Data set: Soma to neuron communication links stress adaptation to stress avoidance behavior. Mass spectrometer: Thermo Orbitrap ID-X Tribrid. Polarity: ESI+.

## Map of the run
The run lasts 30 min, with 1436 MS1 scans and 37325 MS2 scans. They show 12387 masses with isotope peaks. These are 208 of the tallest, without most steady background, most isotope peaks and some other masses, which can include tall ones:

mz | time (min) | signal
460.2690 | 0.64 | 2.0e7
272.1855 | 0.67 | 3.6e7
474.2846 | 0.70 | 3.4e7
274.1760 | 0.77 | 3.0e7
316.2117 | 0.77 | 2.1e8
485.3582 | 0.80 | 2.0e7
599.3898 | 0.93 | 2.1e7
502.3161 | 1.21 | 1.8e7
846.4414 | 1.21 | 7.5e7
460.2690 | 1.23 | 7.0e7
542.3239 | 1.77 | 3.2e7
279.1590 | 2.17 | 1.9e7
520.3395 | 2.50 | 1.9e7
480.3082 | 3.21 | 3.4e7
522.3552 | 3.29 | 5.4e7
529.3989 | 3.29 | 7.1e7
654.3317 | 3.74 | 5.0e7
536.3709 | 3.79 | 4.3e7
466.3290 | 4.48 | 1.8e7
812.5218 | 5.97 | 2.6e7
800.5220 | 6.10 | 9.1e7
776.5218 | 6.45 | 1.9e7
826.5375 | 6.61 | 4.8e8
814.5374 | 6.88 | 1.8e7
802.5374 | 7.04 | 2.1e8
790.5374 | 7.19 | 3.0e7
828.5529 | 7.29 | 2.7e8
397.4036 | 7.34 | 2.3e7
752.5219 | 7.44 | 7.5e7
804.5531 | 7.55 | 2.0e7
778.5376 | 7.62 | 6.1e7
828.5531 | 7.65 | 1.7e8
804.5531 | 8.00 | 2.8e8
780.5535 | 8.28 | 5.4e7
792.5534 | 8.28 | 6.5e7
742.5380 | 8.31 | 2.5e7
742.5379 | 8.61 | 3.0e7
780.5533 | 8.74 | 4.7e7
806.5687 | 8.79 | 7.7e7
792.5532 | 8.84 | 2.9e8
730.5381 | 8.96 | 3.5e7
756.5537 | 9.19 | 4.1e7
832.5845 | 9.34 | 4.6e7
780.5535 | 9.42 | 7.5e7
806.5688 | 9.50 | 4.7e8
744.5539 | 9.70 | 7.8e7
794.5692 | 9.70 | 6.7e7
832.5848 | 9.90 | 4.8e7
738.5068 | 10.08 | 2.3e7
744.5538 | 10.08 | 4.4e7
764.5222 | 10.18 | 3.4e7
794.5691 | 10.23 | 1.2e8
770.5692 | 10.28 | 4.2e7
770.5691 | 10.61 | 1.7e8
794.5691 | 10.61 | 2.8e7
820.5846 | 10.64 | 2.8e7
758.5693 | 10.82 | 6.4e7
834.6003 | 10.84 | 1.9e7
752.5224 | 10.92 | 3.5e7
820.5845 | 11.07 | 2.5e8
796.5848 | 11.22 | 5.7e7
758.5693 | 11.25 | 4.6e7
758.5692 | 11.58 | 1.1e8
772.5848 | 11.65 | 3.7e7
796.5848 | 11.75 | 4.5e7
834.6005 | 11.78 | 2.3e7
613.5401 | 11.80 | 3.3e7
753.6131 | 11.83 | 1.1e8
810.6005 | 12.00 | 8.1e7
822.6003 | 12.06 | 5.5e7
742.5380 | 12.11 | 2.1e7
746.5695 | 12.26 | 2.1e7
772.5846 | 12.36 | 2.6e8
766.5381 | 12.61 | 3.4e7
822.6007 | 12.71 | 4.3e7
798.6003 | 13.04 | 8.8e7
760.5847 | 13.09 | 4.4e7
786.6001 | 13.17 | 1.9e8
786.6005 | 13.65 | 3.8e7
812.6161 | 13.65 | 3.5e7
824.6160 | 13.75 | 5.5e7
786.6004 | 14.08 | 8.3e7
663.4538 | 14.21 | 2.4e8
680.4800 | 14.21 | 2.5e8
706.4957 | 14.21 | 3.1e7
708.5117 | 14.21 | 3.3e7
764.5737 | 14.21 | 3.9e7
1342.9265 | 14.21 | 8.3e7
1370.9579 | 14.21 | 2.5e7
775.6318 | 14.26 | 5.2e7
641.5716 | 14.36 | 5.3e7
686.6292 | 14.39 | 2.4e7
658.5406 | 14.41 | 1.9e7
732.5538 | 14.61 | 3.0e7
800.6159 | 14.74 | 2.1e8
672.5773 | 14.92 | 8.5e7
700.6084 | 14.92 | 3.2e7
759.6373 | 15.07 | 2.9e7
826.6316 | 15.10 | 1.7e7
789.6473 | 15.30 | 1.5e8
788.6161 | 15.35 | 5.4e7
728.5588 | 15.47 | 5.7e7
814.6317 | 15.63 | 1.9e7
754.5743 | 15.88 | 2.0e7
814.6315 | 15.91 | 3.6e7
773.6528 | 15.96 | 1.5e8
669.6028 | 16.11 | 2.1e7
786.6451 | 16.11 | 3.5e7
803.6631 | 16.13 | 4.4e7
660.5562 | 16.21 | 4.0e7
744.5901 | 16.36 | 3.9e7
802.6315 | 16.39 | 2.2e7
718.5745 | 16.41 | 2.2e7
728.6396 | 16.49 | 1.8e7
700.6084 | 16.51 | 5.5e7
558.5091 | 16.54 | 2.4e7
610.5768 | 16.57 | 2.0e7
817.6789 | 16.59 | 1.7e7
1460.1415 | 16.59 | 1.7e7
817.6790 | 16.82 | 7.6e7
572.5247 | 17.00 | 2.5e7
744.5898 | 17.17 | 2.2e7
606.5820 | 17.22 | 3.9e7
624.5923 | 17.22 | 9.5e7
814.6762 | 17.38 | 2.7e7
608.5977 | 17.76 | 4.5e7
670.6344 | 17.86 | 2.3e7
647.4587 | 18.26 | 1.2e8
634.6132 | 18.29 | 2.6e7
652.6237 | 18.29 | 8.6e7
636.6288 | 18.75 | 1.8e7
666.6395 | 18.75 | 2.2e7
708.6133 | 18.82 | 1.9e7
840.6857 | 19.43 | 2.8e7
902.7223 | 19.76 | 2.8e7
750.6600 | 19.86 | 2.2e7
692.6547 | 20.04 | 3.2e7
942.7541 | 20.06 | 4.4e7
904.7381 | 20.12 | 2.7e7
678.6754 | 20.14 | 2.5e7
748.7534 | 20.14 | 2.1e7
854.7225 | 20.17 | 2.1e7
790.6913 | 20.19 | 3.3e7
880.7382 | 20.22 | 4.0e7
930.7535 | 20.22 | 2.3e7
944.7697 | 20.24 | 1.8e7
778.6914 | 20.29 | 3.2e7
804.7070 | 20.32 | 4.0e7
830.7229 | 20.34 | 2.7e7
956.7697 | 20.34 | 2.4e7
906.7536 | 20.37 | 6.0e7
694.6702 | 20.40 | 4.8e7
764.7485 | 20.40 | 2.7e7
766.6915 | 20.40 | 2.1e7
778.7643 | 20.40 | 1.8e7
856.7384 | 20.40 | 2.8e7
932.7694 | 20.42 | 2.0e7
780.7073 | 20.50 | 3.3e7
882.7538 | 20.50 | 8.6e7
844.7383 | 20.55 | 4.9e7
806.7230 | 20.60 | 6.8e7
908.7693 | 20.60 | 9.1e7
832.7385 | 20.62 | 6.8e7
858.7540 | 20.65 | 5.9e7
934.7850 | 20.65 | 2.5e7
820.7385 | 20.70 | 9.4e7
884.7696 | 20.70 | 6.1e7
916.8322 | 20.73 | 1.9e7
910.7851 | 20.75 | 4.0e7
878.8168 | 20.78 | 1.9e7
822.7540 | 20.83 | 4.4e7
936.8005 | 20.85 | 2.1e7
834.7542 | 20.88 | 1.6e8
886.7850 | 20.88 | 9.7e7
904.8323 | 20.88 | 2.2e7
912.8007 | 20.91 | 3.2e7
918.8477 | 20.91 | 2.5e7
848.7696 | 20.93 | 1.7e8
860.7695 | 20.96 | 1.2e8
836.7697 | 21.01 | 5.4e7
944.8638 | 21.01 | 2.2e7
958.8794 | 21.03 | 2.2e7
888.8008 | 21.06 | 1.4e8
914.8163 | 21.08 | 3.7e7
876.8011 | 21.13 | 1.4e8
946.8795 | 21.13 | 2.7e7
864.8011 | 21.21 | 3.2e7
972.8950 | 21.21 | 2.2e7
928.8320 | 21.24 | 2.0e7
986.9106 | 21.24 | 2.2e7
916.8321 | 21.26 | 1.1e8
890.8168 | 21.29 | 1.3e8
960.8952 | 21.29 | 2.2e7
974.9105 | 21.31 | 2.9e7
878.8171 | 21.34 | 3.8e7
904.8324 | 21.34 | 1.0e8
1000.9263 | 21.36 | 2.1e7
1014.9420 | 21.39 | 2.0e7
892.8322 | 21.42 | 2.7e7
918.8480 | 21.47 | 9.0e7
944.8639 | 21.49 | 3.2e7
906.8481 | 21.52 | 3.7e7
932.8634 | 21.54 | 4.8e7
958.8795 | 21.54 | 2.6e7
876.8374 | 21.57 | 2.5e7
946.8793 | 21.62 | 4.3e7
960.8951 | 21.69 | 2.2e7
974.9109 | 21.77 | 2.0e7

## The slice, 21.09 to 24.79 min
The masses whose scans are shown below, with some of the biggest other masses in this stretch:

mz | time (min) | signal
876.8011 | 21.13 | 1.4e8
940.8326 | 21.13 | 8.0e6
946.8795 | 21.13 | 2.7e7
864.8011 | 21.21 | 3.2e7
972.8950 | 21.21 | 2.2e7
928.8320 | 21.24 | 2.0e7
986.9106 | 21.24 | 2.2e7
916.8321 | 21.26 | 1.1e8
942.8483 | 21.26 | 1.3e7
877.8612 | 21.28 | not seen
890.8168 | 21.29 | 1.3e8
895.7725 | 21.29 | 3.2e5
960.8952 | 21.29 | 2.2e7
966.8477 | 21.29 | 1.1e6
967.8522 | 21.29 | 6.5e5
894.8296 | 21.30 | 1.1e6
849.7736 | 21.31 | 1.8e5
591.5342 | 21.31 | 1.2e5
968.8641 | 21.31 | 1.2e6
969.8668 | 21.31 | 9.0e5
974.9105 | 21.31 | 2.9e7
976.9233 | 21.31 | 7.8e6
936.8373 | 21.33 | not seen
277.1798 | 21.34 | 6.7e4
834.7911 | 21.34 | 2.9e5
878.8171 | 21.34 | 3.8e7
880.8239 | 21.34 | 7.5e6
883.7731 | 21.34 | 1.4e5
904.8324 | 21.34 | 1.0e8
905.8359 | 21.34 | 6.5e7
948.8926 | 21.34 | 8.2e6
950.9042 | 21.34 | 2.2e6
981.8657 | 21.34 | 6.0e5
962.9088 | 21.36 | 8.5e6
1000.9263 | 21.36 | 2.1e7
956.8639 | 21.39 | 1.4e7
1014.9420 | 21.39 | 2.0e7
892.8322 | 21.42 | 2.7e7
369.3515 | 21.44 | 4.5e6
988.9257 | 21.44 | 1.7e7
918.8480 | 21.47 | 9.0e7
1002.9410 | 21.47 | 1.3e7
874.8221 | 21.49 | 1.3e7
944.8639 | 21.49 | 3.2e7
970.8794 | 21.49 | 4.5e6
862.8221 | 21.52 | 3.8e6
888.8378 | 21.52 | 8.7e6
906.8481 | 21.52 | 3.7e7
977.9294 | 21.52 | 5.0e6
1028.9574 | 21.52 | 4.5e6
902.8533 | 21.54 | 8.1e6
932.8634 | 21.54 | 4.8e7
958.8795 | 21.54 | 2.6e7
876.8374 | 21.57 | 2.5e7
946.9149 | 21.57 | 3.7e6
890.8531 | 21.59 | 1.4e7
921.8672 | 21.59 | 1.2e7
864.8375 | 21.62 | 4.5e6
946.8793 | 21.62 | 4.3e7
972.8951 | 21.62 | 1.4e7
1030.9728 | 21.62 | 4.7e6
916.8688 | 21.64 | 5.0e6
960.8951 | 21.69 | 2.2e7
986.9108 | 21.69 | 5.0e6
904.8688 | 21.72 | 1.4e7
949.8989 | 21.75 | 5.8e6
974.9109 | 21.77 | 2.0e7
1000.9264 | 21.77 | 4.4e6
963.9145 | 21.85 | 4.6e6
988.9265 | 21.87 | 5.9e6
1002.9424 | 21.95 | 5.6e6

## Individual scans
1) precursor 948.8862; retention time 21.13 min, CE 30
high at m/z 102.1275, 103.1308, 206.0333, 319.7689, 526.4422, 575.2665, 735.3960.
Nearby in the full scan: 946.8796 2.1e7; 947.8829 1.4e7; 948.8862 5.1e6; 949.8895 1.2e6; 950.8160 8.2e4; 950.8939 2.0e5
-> Best ion formula, uncertain: C60H116NO6+. What was isolated is the M+2 isotope of that ion.

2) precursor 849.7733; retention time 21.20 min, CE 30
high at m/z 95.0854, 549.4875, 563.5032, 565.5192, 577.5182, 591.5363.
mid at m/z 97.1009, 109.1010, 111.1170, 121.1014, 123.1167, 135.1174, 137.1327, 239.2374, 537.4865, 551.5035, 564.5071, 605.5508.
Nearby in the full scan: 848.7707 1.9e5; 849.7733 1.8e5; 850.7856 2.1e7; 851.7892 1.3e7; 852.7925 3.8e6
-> Best ion formula, uncertain: C53H102NO6+.

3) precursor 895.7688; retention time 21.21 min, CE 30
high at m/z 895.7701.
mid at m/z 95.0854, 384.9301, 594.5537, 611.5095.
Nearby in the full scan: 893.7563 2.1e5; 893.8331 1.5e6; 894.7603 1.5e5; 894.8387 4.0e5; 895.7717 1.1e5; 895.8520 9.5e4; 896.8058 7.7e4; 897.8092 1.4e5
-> Best ion formula, uncertain: C56H104NaO6+. A better scan would help confirm this.

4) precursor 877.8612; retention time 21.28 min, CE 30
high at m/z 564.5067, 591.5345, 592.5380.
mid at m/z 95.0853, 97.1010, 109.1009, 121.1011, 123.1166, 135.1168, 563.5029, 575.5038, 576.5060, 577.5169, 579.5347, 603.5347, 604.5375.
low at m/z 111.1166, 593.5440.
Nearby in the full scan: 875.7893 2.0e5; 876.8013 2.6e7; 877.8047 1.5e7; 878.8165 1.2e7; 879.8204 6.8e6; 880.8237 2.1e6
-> Fragments with one fitting formula: 135.1168 C10H15+, 123.1166 C9H15+, 121.1011 C9H13+, 111.1166 C8H15+, 109.1009 C8H13+, 97.1010 C7H13+, 95.0853 C7H11+.

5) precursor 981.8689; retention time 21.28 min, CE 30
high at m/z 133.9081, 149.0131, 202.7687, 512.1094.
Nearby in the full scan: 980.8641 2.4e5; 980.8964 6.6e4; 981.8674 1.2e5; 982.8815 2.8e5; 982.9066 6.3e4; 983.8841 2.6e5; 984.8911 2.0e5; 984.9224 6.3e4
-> Best ion formula, uncertain: C63H114NO6+. What was isolated is the M+1 isotope of that ion.

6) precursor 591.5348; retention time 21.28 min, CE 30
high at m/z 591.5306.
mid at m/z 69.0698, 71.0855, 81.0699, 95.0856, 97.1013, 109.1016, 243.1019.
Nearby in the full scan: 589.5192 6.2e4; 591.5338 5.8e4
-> Best ion formula, uncertain: C38H71O4+.
Peaks:
- 69.0698 = C5H9+
- 71.0855 = C5H11+
- 81.0699 = C6H9+
- 95.0856 = C7H11+
- 97.1013 = C7H13+
- 109.1016 = C8H13+
- 591.5306 = C38H71O4+ precursor

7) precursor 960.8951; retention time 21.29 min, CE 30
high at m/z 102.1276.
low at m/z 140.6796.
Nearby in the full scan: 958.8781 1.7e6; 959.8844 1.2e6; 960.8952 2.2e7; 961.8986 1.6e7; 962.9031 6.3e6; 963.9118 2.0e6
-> Best ion formula, uncertain: C61H118NO6+. A better scan would help confirm this. (p = 0.76)

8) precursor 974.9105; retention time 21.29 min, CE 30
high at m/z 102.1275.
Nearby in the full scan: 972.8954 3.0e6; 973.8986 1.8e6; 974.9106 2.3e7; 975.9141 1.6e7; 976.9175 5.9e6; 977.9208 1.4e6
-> Best ion formula, uncertain: C62H120NO6+. A better scan would help confirm this. (p = 0.86)

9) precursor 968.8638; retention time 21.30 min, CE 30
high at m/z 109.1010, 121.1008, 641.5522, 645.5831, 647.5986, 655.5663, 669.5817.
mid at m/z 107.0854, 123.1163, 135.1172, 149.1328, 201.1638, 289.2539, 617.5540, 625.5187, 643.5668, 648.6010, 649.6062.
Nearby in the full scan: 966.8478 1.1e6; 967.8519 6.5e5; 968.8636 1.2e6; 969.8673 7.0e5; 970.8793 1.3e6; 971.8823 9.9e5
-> Composition C62H114NO6+; not identified further. (p = 0.99). Class: Glycerolipids.
Peaks:
- 107.0854 = C8H11+
- 109.1010 = C8H13+
- 121.1008 = C9H13+
- 123.1163 = C9H15+
- 135.1172 = C10H15+
- 149.1328 = C11H17+
- 201.1638 = C15H21+
- 625.5187 = C41H69O4+
- 647.5986 = C45H77NO+•
- 655.5663 = C43H75O4+
- 669.5817 = C44H77O4+

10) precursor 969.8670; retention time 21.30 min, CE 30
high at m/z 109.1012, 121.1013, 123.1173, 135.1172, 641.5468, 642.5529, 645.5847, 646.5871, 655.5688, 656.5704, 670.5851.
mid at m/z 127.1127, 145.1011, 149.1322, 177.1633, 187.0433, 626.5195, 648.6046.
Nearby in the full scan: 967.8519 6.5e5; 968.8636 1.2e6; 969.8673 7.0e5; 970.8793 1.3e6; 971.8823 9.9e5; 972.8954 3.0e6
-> Best ion formula, uncertain: C62H114NO6+. What was isolated is the M+1 isotope of that ion.

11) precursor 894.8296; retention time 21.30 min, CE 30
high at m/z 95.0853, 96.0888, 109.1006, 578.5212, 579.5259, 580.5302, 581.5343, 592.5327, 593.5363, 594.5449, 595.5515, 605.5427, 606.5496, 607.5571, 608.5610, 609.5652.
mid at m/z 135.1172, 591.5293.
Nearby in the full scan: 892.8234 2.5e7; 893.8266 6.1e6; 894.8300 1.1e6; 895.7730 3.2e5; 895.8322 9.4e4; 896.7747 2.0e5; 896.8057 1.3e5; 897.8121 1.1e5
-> Best ion formula, uncertain: C56H110NO6+. What was isolated is the M+2 isotope of that ion.

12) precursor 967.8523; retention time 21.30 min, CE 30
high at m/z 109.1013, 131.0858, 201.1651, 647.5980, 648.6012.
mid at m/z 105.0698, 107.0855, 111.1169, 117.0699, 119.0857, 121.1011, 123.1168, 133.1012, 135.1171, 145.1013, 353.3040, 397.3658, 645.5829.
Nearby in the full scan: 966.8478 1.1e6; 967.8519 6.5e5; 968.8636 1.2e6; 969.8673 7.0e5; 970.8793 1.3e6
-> Best ion formula, uncertain: C62H112NO6+. What was isolated is the M+1 isotope of that ion. (p = 0.81)

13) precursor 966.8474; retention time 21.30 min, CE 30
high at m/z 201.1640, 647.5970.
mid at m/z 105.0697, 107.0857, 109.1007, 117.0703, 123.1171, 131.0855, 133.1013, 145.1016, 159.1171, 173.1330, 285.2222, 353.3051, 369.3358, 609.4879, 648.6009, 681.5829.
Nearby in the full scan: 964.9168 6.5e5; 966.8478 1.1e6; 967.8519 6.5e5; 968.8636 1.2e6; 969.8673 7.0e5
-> C62H112NO6+; most likely C62H108O6 as [M+NH4]+. No structure assigned. (p = 0.99).
Peaks:
- 105.0697 = C8H9+
- 107.0857 = C8H11+
- 109.1007 = C8H13+
- 117.0703 = C9H9+
- 123.1171 = C9H15+
- 131.0855 = C10H11+
- 133.1013 = C10H13+
- 145.1016 = C11H13+
- 159.1171 = C12H15+
- 173.1330 = C13H17+
- 201.1640 = C15H21+
- 353.3051 = C22H41O3+
- 369.3358 = C23H45O3+
- 609.4879 = C40H65O4+
- 647.5970 = C42H79O4+

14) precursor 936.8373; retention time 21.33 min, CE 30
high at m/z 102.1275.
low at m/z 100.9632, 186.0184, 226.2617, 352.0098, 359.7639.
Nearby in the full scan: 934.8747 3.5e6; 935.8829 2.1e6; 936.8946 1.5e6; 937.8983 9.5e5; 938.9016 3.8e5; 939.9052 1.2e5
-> Composition C61H110NO5+; not identified further. Another ion of the same compound would help confirm this. (p = 0.92).
Peaks:
- 102.1275 = C6H16N+

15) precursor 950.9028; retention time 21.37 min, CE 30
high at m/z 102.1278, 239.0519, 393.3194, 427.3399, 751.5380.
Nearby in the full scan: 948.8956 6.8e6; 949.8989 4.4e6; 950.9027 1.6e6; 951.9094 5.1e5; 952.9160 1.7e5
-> Best ion formula, uncertain: C60H118NO6+. What was isolated is the M+2 isotope of that ion. (p = 0.84)

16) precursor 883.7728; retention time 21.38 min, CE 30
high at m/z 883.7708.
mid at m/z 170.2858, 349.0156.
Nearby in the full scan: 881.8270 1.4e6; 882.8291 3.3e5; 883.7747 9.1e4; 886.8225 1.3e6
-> Composition C55H104NaO6+; not identified further. Another ion of the same compound would help confirm this.

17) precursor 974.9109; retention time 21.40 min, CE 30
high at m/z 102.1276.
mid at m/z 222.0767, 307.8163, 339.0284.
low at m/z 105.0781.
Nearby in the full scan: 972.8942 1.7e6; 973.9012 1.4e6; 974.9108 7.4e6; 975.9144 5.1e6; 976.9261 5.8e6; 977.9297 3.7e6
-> Best ion formula, uncertain: C62H120NO6+. (p = 0.77). Class: Glycerolipids.
Peaks:
- 222.0767 = C11H12NO4+

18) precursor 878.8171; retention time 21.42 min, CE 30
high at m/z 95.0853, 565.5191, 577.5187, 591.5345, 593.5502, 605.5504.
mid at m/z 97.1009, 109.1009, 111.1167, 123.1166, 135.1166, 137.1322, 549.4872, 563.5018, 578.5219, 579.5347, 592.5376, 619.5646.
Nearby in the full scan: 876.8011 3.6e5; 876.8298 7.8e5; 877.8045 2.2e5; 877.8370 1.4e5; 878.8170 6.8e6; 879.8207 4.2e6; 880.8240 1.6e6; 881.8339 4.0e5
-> triacylglycerol; TG 52:1; C55H104O6; [M+NH4]+.
Peaks:
- 95.0853 = C7H11+
- 97.1009 = C7H13+
- 109.1009 = C8H13+
- 111.1167 = C8H15+
- 123.1166 = C9H15+
- 135.1166 = C10H15+
- 137.1322 = C10H17+
- 549.4872 = C35H65O4+
- 563.5018 = C36H67O4+
- 565.5191 = C36H69O4+
- 577.5187 = C37H69O4+
- 579.5347 = C37H71O4+
- 591.5345 = C38H71O4+
- 593.5502 = C38H73O4+
- 605.5504 = C39H73O4+
- 619.5646 = C40H75O4+

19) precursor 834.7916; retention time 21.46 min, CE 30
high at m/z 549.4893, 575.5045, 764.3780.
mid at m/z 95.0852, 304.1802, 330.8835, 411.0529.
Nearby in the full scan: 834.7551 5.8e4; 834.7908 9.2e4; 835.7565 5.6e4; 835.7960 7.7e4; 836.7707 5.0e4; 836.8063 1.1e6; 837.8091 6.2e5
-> Best ion formula, uncertain: C53H104NO5+.

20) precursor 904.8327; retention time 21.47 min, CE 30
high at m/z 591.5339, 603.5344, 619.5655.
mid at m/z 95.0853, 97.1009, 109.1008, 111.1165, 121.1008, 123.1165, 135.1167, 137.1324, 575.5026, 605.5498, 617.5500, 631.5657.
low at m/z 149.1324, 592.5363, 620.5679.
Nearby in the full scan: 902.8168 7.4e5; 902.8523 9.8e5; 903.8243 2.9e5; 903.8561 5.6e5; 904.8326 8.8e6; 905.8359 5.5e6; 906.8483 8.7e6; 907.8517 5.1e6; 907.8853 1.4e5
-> triacylglycerol; TG 54:2; C57H106O6; [M+NH4]+. Sum composition; the individual chains are not resolved.
Peaks:
- 95.0853 = C7H11+
- 97.1009 = C7H13+
- 109.1008 = C8H13+
- 111.1165 = C8H15+
- 121.1008 = C9H13+
- 123.1165 = C9H15+
- 135.1167 = C10H15+
- 137.1324 = C10H17+
- 149.1324 = C11H17+
- 575.5026 = C37H67O4+
- 591.5339 = C38H71O4+
- 603.5344 = C39H71O4+
- 605.5498 = C39H73O4+
- 617.5500 = C40H73O4+
- 619.5655 = C40H75O4+
- 631.5657 = C41H75O4+

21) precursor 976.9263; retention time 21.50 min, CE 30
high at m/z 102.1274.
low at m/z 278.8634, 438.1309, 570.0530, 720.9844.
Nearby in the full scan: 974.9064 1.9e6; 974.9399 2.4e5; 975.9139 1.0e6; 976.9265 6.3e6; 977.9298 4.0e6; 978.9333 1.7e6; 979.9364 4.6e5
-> Composition C62H122NO6+; not identified further. (p = 0.93) Class: Glycerolipids.

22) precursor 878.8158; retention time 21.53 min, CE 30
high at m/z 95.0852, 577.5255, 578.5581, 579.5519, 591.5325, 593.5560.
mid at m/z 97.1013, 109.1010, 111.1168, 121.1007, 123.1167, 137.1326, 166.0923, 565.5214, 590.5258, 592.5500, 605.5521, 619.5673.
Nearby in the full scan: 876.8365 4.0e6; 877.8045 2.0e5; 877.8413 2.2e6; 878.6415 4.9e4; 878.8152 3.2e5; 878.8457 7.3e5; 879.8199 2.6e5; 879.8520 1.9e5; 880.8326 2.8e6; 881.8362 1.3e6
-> Best ion formula, uncertain: C55H108NO6+. The spectrum may be mixed.

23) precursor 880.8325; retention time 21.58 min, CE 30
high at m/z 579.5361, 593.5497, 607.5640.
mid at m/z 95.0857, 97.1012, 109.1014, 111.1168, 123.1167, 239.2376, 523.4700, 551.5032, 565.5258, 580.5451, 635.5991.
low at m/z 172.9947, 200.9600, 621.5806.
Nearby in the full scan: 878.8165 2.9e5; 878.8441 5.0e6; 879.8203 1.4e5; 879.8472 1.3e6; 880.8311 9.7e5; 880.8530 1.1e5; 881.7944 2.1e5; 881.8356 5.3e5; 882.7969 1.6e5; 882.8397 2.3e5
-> Level 3: TG 52:0 | C55H106O6 | [M+NH4]+. Sum composition; the individual chains are not resolved.
Peaks:
- 95.0857 = C7H11+
- 97.1012 = C7H13+
- 109.1014 = C8H13+
- 111.1168 = C8H15+
- 123.1167 = C9H15+
- 523.4700 = C33H63O4+
- 551.5032 = C35H67O4+
- 593.5497 = C38H73O4+
- 607.5640 = C39H75O4+
- 621.5806 = C40H77O4+

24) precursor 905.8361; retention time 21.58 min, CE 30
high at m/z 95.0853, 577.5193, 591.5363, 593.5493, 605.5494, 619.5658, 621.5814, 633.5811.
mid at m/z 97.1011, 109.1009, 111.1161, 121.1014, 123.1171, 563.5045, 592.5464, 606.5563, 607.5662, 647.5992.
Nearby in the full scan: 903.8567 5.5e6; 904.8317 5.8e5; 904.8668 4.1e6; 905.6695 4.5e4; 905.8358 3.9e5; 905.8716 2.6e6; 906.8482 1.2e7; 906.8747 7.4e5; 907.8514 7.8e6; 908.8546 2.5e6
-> Best ion formula, uncertain: C57H110NO6+. The spectrum may be mixed.

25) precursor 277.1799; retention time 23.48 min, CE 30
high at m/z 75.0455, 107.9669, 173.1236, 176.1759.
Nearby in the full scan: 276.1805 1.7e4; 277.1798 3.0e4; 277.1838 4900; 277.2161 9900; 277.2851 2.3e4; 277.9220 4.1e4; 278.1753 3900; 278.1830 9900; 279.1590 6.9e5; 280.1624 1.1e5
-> Best ion formula, uncertain: C17H25O3+. Another ion of the same compound would help confirm this. Some main peaks are unassigned, so the spectrum may be mixed. The spectrum may be mixed.

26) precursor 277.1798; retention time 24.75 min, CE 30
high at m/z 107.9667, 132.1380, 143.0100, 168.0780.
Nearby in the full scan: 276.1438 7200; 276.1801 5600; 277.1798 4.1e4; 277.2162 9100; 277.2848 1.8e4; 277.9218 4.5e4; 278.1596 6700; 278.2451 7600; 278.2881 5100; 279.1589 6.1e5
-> Best ion formula, uncertain: C17H25O3+. Another ion of the same compound would help confirm this. Some main peaks are unassigned, so the spectrum may be mixed. The spectrum may be mixed.

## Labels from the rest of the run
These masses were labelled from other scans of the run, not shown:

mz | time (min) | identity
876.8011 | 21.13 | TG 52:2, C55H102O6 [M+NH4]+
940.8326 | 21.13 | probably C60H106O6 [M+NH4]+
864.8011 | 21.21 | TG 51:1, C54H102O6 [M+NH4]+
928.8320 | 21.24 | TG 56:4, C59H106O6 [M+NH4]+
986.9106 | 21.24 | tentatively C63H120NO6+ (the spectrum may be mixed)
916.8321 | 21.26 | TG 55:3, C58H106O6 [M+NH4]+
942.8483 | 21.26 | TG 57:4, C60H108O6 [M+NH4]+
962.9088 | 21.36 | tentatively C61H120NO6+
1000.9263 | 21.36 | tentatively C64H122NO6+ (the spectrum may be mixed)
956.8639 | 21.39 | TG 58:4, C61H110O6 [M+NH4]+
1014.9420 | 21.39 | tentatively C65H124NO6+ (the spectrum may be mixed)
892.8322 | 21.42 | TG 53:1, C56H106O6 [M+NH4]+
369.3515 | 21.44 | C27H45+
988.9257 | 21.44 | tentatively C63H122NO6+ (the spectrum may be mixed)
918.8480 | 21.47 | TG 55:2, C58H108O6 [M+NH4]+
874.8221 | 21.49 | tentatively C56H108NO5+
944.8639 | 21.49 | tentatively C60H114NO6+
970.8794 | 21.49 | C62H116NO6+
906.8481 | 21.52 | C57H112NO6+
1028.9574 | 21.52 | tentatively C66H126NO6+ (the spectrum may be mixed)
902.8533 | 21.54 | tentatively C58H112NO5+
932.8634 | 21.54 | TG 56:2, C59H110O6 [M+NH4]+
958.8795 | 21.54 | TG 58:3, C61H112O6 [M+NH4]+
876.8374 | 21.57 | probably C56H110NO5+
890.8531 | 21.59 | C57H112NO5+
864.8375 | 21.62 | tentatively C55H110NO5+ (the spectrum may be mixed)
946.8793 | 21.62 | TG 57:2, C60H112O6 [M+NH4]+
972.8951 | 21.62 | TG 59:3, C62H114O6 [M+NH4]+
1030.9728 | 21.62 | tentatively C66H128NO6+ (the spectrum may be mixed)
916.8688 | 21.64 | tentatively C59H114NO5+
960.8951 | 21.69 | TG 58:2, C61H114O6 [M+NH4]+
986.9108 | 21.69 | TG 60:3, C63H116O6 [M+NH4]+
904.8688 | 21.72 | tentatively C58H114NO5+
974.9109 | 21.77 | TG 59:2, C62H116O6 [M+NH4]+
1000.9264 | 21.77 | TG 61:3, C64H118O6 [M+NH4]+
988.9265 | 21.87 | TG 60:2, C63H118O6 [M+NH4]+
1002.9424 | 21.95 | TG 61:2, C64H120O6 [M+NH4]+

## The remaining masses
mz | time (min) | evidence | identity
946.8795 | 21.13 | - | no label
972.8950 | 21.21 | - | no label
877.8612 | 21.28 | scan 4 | no label
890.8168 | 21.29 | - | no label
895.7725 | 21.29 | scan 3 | tentatively C56H104NaO6+
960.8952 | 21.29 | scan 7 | tentatively C61H118NO6+
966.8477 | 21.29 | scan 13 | probably C62H108O6 [M+NH4]+
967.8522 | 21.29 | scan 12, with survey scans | probably an isotope peak of 966.8477
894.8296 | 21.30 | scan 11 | perhaps an isotope peak of C56H110NO6+
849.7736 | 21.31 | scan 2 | perhaps an isotope peak of C53H102NO6+
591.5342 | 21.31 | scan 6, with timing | C38H71O4+, probably an in-source fragment of the molecule that gives 904.8324 (TG 54:2)
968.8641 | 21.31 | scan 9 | C62H114NO6+
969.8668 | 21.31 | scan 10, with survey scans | probably an isotope peak of 968.8641
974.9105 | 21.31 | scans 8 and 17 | tentatively C62H120NO6+
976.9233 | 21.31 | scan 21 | C62H122NO6+
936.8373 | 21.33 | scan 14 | probably C61H110NO5+ (not in the survey scan, so doubtful)
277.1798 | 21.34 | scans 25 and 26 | tentatively C17H25O3+ (the spectrum may be mixed)
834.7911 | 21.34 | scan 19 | tentatively C53H104NO5+
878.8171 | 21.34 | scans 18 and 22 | TG 52:1, C55H104O6 [M+NH4]+
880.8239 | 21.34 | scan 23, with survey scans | probably an isotope peak of 878.8171, and not the ion that its scan alone suggests
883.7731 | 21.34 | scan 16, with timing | probably [M+Na]+ of the molecule that gives 878.8171 (TG 52:1)
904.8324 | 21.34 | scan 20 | TG 54:2, C57H106O6 [M+NH4]+
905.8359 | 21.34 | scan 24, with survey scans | probably an isotope peak of 904.8324
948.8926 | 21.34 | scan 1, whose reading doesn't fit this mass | no label
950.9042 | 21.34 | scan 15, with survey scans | probably an isotope peak of 948.8926
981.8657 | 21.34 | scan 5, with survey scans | probably an isotope peak of 980.8624
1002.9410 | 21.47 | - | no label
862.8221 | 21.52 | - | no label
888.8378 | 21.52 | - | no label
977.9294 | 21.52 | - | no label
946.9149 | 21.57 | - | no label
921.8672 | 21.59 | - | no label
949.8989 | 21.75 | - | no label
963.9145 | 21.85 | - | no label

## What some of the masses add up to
- At 21.34 min, 2 masses probably come from one molecule, TG 54:2 (C57H106O6): 904.8324 [M+NH4]+ and 591.5342 fragment.
- At 21.34 min, 2 masses probably come from one molecule, TG 52:1 (C55H104O6): 878.8171 [M+NH4]+ and 883.7731 [M+Na]+.